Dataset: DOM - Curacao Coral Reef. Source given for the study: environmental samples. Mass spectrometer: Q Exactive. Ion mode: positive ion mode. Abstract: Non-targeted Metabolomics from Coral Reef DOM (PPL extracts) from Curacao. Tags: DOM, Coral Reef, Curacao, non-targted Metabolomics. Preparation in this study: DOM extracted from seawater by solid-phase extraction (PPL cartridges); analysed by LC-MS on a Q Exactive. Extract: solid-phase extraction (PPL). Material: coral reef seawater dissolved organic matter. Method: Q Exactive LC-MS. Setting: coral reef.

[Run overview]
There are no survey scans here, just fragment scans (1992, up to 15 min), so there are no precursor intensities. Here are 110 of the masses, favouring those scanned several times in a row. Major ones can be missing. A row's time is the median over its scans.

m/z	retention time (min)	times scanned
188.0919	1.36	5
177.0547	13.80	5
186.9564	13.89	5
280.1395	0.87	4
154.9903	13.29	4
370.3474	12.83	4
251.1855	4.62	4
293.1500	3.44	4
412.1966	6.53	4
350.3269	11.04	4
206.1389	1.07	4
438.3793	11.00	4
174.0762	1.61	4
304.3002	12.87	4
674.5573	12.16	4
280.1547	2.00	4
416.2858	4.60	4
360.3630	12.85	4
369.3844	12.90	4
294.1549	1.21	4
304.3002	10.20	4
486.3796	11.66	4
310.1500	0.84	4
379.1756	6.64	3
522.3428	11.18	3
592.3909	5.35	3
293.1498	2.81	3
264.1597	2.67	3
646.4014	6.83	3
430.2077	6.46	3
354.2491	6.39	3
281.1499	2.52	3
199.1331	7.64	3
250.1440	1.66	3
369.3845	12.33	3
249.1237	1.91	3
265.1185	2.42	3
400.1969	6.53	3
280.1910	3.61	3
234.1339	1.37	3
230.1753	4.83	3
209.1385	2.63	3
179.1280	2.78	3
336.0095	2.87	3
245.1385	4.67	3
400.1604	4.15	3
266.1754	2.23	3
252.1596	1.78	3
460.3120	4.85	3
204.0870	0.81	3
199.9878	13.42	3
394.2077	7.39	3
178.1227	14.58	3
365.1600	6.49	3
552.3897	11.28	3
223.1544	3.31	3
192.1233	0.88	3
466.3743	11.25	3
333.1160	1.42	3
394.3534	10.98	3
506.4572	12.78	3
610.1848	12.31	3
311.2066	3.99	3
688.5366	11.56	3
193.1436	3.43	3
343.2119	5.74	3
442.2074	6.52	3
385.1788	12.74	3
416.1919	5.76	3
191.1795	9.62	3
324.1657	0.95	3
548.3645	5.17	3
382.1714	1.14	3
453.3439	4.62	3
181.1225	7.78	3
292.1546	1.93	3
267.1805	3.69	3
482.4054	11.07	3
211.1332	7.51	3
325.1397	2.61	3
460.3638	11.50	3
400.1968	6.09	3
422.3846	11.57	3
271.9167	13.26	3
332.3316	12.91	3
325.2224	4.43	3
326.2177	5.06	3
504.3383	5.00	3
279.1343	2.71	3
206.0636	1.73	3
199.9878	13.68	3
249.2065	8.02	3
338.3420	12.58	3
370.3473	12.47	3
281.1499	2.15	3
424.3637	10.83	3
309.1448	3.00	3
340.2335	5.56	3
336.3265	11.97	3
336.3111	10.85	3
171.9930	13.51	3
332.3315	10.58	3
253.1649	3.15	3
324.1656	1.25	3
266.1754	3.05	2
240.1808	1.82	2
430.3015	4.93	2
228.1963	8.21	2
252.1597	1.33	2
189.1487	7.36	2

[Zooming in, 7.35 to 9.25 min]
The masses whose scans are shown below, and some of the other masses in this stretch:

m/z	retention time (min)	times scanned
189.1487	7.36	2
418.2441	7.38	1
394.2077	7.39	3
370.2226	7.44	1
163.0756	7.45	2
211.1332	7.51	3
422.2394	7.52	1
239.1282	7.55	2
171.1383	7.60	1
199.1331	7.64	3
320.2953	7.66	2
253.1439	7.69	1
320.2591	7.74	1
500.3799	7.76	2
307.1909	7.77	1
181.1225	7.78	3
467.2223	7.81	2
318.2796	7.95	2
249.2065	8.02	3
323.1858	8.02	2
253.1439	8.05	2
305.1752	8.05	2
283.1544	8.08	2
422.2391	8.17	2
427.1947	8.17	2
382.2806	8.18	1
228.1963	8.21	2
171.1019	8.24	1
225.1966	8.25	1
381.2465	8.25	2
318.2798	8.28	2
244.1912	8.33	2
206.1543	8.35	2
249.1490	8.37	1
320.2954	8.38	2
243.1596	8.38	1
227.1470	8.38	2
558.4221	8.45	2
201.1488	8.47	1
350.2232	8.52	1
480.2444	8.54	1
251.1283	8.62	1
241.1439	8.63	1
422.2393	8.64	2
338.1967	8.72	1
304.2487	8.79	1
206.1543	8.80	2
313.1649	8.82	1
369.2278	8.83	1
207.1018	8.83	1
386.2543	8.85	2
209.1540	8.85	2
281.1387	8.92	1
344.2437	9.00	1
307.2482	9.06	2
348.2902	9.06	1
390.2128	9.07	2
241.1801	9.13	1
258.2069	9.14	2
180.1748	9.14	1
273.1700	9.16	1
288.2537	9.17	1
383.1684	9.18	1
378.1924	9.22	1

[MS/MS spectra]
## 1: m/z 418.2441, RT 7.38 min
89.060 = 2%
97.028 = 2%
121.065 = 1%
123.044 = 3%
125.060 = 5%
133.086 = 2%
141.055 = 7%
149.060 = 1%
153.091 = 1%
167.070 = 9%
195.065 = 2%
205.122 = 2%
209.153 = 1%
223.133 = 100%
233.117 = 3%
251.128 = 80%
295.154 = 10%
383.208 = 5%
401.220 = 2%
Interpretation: Ion C20H36NO8+, likely [M+NH4]+ of C20H32O8; structure open. (p = 0.88).
Assigned peaks: 125.060: C7H9O2+ | 141.055: C7H9O3+ | 167.070: C9H11O3+ | 223.133: C13H19O3+

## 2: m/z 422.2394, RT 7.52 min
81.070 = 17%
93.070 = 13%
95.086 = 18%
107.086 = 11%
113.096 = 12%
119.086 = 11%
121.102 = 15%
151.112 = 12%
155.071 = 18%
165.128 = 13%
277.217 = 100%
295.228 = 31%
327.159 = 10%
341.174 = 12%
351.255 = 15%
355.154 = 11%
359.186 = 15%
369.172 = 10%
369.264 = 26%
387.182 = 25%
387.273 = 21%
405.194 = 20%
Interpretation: Small ions: 165.128 C11H17O+, 155.071 C8H11O3+, 151.112 C10H15O+, 121.102 C9H13+, 119.086 C9H11+, 113.096 C7H13O+, 107.086 C8H11+, 95.086 C7H11+, 93.070 C7H9+, 81.070 C6H9+. Tentative formulas, best first: C19H36NO9+ 0.28; C20H40NO4S2+ 0.08. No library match.

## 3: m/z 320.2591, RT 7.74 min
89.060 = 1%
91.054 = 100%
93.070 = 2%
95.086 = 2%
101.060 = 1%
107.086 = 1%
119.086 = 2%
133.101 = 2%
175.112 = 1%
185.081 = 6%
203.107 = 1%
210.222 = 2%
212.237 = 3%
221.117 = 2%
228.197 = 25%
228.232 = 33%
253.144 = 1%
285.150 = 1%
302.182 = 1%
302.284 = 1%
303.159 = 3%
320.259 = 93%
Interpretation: Ion C20H34NO2+, likely [M]+ of C20H34NO2; structure open. (p = 0.71).
Assigned peaks: 91.054: C7H7+ | 228.197: C13H26NO2+ (loss of C7H8) | 228.232: C14H30NO+ (loss of C6H4O) | 320.259: C20H34NO2+ precursor
Structure candidates for C20H34NO2 [M]+, most likely first: C[N+](C)(CCCCCCCCCCC(=O)O)Cc1ccccc1 (in silico): 0.20 | other: 0.80

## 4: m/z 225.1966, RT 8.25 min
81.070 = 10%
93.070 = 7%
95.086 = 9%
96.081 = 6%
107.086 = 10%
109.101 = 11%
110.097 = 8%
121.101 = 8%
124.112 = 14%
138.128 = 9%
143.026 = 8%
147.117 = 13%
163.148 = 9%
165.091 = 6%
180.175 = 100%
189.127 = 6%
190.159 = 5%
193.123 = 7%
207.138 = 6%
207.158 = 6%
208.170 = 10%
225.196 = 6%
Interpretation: Ion C13H25N2O+, likely [M+H]+ of C13H24N2O; structure open. (p = 0.70).
Assigned peaks: 81.070: C6H9+ | 93.070: C7H9+ | 95.086: C7H11+ | 96.081: C6H10N+ | 107.086: C8H11+ | 109.101: C8H13+ | 110.097: C7H12N+ | 121.101: C9H13+ | 124.112: C8H14N+ | 138.128: C9H16N+ (loss of C4H9NO) | 147.117: C11H15+ | 163.148: C12H19+ (loss of CH6N2O) | 180.175: C12H22N+ (loss of CH3NO) | 190.159: C13H20N+ (loss of H2O + NH3) | 208.170: C13H22NO+ (loss of NH3) | 225.196: C13H25N2O+ precursor

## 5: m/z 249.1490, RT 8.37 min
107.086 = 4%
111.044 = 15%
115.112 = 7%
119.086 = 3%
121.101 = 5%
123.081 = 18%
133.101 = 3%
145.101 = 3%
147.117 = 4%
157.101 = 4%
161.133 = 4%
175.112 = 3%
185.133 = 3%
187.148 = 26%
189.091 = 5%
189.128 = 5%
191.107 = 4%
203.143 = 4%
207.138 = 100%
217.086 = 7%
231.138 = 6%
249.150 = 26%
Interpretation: Composition C15H21O3+; not identified further. A better scan would help confirm this. (p = 0.92).
Assigned peaks: 107.086: C8H11+ | 111.044: C6H7O2+ | 115.112: C7H15O+ | 121.101: C9H13+ | 123.081: C8H11O+ | 187.148: C14H19+ (loss of CH2O3) | 189.091: C12H13O2+ (loss of C3H8O) | 189.128: C13H17O+ (loss of C2H4O2) | 203.143: C14H19O+ (loss of CH2O2) | 207.138: C13H19O2+ (loss of C2H2O) | 231.138: C15H19O2+ (loss of H2O) | 249.150: C15H21O3+ precursor

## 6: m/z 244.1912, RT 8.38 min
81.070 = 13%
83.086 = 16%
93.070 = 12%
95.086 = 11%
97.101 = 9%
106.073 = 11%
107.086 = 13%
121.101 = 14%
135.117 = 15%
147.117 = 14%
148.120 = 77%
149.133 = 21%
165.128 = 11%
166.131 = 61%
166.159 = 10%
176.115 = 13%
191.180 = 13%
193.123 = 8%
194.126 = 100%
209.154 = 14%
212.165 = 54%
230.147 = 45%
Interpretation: Ion formula probably C13H26NO3+. Some main peaks are unassigned, so the spectrum may be mixed.

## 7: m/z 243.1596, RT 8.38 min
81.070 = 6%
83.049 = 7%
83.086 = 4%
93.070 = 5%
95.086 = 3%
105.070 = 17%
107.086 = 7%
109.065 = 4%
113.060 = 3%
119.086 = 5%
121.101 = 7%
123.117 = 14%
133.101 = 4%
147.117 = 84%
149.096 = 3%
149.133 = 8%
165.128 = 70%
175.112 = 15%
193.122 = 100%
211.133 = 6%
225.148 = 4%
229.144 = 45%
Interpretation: Composition C13H23O4+; not identified further. (p = 1.00).
Assigned peaks: 81.070: C6H9+ | 83.049: C5H7O+ | 93.070: C7H9+ | 105.070: C8H9+ | 107.086: C8H11+ | 119.086: C9H11+ | 121.101: C9H13+ | 123.117: C9H15+ | 147.117: C11H15+ | 149.133: C11H17+ (loss of C2H6O4) | 165.128: C11H17O+ (loss of C2H6O3) | 175.112: C12H15O+ | 193.122: C12H17O2+ | 211.133: C12H19O3+ (loss of CH4O) | 225.148: C13H21O3+ (loss of H2O) | 229.144: C12H21O4+ (loss of CH2)

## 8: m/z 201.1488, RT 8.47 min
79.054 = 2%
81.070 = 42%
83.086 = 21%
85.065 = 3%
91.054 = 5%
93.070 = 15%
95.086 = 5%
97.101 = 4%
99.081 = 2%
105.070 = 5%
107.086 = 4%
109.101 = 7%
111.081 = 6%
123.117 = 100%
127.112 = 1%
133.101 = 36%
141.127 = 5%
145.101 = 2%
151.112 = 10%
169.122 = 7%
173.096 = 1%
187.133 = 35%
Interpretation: Composition C11H21O3+; not identified further. (p = 1.00). Likely class: Fatty Acyls.
Assigned peaks: 81.070: C6H9+ | 83.086: C6H11+ | 91.054: C7H7+ | 93.070: C7H9+ | 95.086: C7H11+ | 97.101: C7H13+ | 105.070: C8H9+ | 107.086: C8H11+ | 109.101: C8H13+ (loss of C3H8O3) | 111.081: C7H11O+ (loss of C4H10O2) | 123.117: C9H15+ (loss of C2H6O3) | 133.101: C10H13+ | 141.127: C9H17O+ (loss of C2H4O2) | 151.112: C10H15O+ | 169.122: C10H17O2+ (loss of CH4O) | 187.133: C10H19O3+ (loss of CH2)

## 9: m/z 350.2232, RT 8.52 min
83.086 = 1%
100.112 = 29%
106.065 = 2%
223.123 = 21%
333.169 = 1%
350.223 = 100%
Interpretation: Ion formula probably C22H28N3O+. (p = 0.79).
Assigned peaks: 100.112: C6H14N+ | 106.065: C7H8N+ | 223.123: C15H15N2+ | 350.223: C22H28N3O+ precursor

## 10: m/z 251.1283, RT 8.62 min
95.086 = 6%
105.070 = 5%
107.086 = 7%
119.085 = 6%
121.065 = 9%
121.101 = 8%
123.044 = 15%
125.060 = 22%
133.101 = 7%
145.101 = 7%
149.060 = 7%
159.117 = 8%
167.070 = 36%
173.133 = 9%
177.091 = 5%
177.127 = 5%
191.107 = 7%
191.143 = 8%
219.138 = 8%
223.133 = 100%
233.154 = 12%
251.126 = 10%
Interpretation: Composition C14H19O4+; not identified further. (p = 1.00).
Assigned peaks: 95.086: C7H11+ | 105.070: C8H9+ | 107.086: C8H11+ | 119.085: C9H11+ | 121.065: C8H9O+ | 121.101: C9H13+ | 123.044: C7H7O2+ | 125.060: C7H9O2+ | 133.101: C10H13+ | 145.101: C11H13+ | 149.060: C9H9O2+ | 159.117: C12H15+ (loss of C2H4O4) | 167.070: C9H11O3+ (loss of C5H8O) | 173.133: C13H17+ (loss of CH2O4) | 177.091: C11H13O2+ (loss of C3H6O2) | 177.127: C12H17O+ (loss of C2H2O3) | 191.107: C12H15O2+ (loss of C2H4O2) | 223.133: C13H19O3+ (loss of CO) | 251.126: C14H19O4+ precursor

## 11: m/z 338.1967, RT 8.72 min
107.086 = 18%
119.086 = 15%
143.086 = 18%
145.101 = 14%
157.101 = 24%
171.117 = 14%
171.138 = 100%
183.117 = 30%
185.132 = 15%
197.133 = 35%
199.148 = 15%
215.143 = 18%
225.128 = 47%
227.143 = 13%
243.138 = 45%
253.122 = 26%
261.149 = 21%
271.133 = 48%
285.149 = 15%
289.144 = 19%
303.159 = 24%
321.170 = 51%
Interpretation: Ion C18H28NO5+, likely [M+NH4]+ of C18H24O5; structure open. (p = 0.98).
Assigned peaks: 107.086: C8H11+ | 119.086: C9H11+ | 143.086: C11H11+ | 145.101: C11H13+ | 157.101: C12H13+ | 171.117: C13H15+ | 171.138: C10H19O2+ | 183.117: C14H15+ | 185.132: C14H17+ | 197.133: C15H17+ | 199.148: C15H19+ | 215.143: C15H19O+ | 225.128: C16H17O+ | 227.143: C16H19O+ | 243.138: C16H19O2+ | 253.122: C17H17O2+ | 261.149: C16H21O3+ (loss of C2H7NO2) | 271.133: C17H19O3+ | 285.149: C18H21O3+ (loss of 2 H2O + NH3) | 289.144: C17H21O4+ | 303.159: C18H23O4+ (loss of H2O + NH3) | 321.170: C18H25O5+ (loss of NH3)

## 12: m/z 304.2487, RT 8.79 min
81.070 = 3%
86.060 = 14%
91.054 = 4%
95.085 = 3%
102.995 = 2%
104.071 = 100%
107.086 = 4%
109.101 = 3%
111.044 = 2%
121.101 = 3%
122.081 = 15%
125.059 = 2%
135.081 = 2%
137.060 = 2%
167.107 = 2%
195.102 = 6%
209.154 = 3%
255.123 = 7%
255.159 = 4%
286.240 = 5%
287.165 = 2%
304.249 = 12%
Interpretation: Ion C16H34NO4+, likely [M+H]+ of C16H33NO4; structure open. (p = 0.71).
Assigned peaks: 86.060: C4H8NO+ | 104.071: C4H10NO2+ | 122.081: C4H12NO3+ | 304.249: C16H34NO4+ precursor
Structure candidates for C16H33NO4 [M+H]+, most likely first: [bis(2-hydroxyethyl)amino] dodecanoate, CCCCCCCCCCCC(=O)ON(CCO)CCO: 0.26 | [2-amino-3-hydroxy-2-(hydroxymethyl)propyl] dodecanoate, CCCCCCCCCCCC(=O)OCC(N)(CO)CO: 0.04 | other: 0.70

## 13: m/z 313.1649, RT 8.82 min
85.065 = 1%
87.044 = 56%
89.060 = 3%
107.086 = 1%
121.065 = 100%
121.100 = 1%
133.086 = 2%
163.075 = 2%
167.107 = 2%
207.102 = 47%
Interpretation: Ion C16H25O6+, likely [M+H]+ of C16H24O6; structure open. (p = 0.85).
Assigned peaks: 87.044: C4H7O2+ | 121.065: C8H9O+ | 207.102: C12H15O3+
Structure candidates for C16H24O6 [M+H]+, most likely first: COc1ccc(CCC(=O)OCCOCCOCCO)cc1 (in silico): 0.16 | other: 0.84

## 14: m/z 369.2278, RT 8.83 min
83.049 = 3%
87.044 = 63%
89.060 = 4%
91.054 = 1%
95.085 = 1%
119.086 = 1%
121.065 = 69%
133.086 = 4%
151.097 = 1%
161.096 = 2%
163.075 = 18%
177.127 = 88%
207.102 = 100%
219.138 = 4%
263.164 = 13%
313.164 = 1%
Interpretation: Composition C20H33O6+; not identified further. (p = 1.00). Likely class: Benzene and substituted derivatives.
Assigned peaks: 87.044: C4H7O2+ | 89.060: C4H9O2+ | 121.065: C8H9O+ | 163.075: C10H11O2+ | 177.127: C12H17O+ | 207.102: C12H15O3+ | 219.138: C14H19O2+ | 263.164: C16H23O3+

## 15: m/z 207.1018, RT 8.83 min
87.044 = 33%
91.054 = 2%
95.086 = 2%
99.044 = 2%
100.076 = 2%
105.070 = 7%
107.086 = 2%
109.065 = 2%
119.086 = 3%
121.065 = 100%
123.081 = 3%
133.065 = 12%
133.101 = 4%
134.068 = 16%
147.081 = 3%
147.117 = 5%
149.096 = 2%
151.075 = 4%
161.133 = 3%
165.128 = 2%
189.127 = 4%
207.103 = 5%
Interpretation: Composition C12H15O3+; not identified further. (p = 1.00).
Assigned peaks: 87.044: C4H7O2+ | 105.070: C8H9+ | 121.065: C8H9O+ (loss of C4H6O2) | 133.065: C9H9O+ (loss of C3H6O2) | 207.103: C12H15O3+ precursor

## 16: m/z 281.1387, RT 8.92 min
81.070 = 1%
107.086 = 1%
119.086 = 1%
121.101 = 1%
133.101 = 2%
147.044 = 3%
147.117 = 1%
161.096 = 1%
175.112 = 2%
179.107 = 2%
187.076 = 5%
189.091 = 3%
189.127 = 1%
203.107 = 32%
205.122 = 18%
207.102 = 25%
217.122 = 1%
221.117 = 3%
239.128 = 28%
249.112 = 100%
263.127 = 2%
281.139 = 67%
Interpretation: Ion C15H21O5+, likely [M+H]+ of C15H20O5; structure open. (p = 0.87).
Assigned peaks: 187.076: C12H11O2+ | 203.107: C13H15O2+ (loss of C2H6O3) | 205.122: C13H17O2+ (loss of C2H4O3) | 207.102: C12H15O3+ (loss of C3H6O2) | 239.128: C13H19O4+ (loss of C2H2O) | 249.112: C14H17O4+ (loss of CH4O) | 281.139: C15H21O5+ precursor

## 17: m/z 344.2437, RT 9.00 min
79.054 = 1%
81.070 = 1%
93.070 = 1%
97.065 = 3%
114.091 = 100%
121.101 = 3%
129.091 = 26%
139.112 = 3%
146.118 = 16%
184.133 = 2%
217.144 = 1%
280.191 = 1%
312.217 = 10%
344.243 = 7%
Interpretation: Ion C18H34NO5+, likely [M+H]+ of C18H33NO5; structure open. (p = 1.00). Likely class: Fatty Acyls.
Assigned peaks: 114.091: C6H12NO+ | 129.091: C7H13O2+ | 146.118: C7H16NO2+ | 312.217: C17H30NO4+ (loss of CH4O) | 344.243: C18H34NO5+ precursor
Structure candidates for C18H33NO5 [M+H]+, most likely first: COC(=O)CCCCCCCCC(=O)NCCCCCC(=O)OC (in silico): 0.07 | O=C(O)CCCCCCCCCCC(=O)NCCCCCC(=O)O (in silico): 0.04 | other: 0.89

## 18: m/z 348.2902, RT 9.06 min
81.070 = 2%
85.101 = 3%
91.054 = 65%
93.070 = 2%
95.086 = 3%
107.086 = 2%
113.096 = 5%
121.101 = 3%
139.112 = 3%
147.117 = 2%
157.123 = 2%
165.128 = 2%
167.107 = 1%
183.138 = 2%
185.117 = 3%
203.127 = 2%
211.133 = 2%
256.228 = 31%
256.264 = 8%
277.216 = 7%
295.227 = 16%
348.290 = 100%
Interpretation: Ion C22H38NO2+, likely [M]+ of C22H38NO2; structure open. (p = 0.90).
Assigned peaks: 85.101: C6H13+ | 91.054: C7H7+ | 95.086: C7H11+ | 113.096: C7H13O+ | 121.101: C9H13+ | 139.112: C9H15O+ | 256.228: C15H30NO2+ (loss of C7H8) | 256.264: C16H34NO+ (loss of C6H4O) | 277.216: C18H29O2+ (loss of C4H9N) | 348.290: C22H38NO2+ precursor
Structure candidates for C22H38NO2 [M]+, most likely first: C[N+](C)(CCCCCCCCCCCCC(=O)O)Cc1ccccc1 (in silico): 0.19 | other: 0.81

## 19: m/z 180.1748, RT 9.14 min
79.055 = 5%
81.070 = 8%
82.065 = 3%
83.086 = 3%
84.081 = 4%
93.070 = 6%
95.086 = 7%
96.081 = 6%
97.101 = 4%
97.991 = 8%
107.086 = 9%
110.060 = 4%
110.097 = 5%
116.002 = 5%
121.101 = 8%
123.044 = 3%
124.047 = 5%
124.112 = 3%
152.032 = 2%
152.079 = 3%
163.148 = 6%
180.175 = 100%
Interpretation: Composition C12H22N+; not identified further. Possibly formed in the source. (p = 0.99).
Assigned peaks: 79.055: C6H7+ | 81.070: C6H9+ (loss of C6H13N) | 82.065: C5H8N+ (loss of C7H14) | 83.086: C6H11+ (loss of C6H11N) | 84.081: C5H10N+ (loss of C7H12) | 93.070: C7H9+ (loss of C5H13N) | 95.086: C7H11+ (loss of C5H11N) | 96.081: C6H10N+ (loss of C6H12) | 97.101: C7H13+ (loss of C5H9N) | 107.086: C8H11+ (loss of C4H11N) | 110.097: C7H12N+ (loss of C5H10) | 121.101: C9H13+ (loss of C3H9N) | 124.112: C8H14N+ (loss of C4H8) | 163.148: C12H19+ (loss of NH3) | 180.175: C12H22N+ precursor

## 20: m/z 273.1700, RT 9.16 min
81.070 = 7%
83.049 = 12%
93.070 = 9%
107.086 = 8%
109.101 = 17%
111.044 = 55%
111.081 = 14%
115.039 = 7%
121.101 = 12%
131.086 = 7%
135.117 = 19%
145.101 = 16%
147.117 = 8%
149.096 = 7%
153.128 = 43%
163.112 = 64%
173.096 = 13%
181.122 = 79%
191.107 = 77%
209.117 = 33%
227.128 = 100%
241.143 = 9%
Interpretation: Ion C14H25O5+, likely [M+H]+ of C14H24O5; structure open. (p = 1.00).
Assigned peaks: 81.070: C6H9+ | 83.049: C5H7O+ | 93.070: C7H9+ | 107.086: C8H11+ | 109.101: C8H13+ | 111.044: C6H7O2+ | 111.081: C7H11O+ | 115.039: C5H7O3+ | 121.101: C9H13+ | 131.086: C10H11+ | 135.117: C10H15+ | 145.101: C11H13+ | 147.117: C11H15+ | 149.096: C10H13O+ | 153.128: C10H17O+ | 163.112: C11H15O+ | 173.096: C12H13O+ | 181.122: C11H17O2+ (loss of C3H8O3) | 191.107: C12H15O2+ | 209.117: C12H17O3+ | 227.128: C12H19O4+ (loss of C2H6O) | 241.143: C13H21O4+ (loss of CH4O)

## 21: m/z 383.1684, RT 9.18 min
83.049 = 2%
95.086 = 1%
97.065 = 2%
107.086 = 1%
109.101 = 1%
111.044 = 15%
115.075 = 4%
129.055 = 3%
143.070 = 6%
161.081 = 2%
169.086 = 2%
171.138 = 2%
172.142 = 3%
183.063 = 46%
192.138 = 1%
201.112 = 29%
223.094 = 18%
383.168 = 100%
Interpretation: Ion C17H28NaO8+, likely [M+Na]+ of C17H28O8; structure open. (p = 0.99).
Assigned peaks: 83.049: C5H7O+ | 111.044: C6H7O2+ | 115.075: C6H11O2+ | 129.055: C6H9O3+ | 143.070: C7H11O3+ | 171.138: C10H19O2+ | 183.063: C7H12NaO4+ | 201.112: C10H17O4+ | 223.094: C10H16NaO4+ | 383.168: C17H28NaO8+ precursor

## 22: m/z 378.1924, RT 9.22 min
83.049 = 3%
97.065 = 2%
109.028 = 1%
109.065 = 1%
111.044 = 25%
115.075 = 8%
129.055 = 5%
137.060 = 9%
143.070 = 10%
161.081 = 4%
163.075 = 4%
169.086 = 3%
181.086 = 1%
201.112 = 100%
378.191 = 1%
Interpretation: Ion C20H28NO6+, likely [M+NH4]+ of C20H24O6; structure open. (p = 0.93).
Assigned peaks: 111.044: C6H7O2+ | 115.075: C6H11O2+ | 129.055: C6H9O3+ | 137.060: C8H9O2+ | 143.070: C7H11O3+ | 201.112: C10H17O4+ | 378.191: C20H28NO6+ precursor
Structure candidates for C20H24O6 [M+NH4]+, most likely first: Dibenzo-18-crown-6, c1ccc2c(c1)OCCOCCOc1ccccc1OCCOCCO2: 0.10 | other: 0.90

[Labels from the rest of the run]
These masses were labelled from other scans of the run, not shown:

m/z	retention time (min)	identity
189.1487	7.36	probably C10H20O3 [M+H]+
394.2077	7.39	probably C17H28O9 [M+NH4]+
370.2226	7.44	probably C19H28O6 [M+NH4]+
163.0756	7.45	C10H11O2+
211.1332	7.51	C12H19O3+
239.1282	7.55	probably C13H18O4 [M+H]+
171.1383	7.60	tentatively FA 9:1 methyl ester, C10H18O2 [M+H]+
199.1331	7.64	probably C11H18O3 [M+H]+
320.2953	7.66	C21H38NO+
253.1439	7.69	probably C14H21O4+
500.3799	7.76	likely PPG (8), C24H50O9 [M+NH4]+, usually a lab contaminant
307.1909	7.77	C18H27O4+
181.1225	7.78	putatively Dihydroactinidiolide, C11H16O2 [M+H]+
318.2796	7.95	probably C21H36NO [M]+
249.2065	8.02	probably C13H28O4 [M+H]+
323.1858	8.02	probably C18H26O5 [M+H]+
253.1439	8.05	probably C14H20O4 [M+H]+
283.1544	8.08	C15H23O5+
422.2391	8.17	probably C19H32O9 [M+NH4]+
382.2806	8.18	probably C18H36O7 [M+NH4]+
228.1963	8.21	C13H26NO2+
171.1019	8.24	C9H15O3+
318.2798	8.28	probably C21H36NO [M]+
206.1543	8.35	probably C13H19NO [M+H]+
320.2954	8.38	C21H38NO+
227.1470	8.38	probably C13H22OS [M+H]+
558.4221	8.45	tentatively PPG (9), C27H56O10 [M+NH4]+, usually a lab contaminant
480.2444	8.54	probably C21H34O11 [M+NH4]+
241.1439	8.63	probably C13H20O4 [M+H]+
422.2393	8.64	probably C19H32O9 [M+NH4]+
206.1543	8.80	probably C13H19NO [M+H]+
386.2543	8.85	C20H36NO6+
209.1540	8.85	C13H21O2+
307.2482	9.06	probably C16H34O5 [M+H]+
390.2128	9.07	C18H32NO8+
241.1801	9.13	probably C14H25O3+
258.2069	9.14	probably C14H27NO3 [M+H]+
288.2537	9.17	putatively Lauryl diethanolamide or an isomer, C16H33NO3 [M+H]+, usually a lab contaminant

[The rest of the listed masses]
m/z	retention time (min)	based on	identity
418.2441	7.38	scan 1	probably C20H32O8 [M+NH4]+
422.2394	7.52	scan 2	unknown
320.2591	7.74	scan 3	probably C20H34NO2 [M]+
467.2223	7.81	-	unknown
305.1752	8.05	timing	probably [M+H-H2O]+ of the molecule that gives 323.1858 (C18H26O5)
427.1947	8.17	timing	probably [M+Na]+ of the molecule that gives 422.2391 (C19H32O9)
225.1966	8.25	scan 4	probably C13H24N2O [M+H]+
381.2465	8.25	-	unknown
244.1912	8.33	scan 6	tentatively C13H26NO3+ (the spectrum may be mixed)
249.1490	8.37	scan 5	probably C15H21O3+
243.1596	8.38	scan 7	C13H23O4+
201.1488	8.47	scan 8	C11H21O3+
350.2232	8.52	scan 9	tentatively C22H28N3O+
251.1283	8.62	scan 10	C14H19O4+
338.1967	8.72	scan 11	probably C18H24O5 [M+NH4]+
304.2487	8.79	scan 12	probably C16H33NO4 [M+H]+
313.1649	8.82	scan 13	probably C16H24O6 [M+H]+
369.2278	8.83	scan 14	C20H33O6+
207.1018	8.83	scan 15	C12H15O3+
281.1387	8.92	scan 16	probably C15H20O5 [M+H]+
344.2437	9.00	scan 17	probably C18H33NO5 [M+H]+
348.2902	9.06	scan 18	probably C22H38NO2 [M]+
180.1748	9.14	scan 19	C12H22N+
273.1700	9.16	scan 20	probably C14H24O5 [M+H]+
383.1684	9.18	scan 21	probably C17H28O8 [M+Na]+
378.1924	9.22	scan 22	probably C20H24O6 [M+NH4]+

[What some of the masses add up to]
- At 8.02 min, 2 masses probably come from one molecule, C18H26O5: 323.1858 [M+H]+ and 305.1752 [M+H-H2O]+.
- At 8.17 min, 2 masses probably come from one molecule, C19H32O9: 422.2391 [M+NH4]+ and 427.1947 [M+Na]+.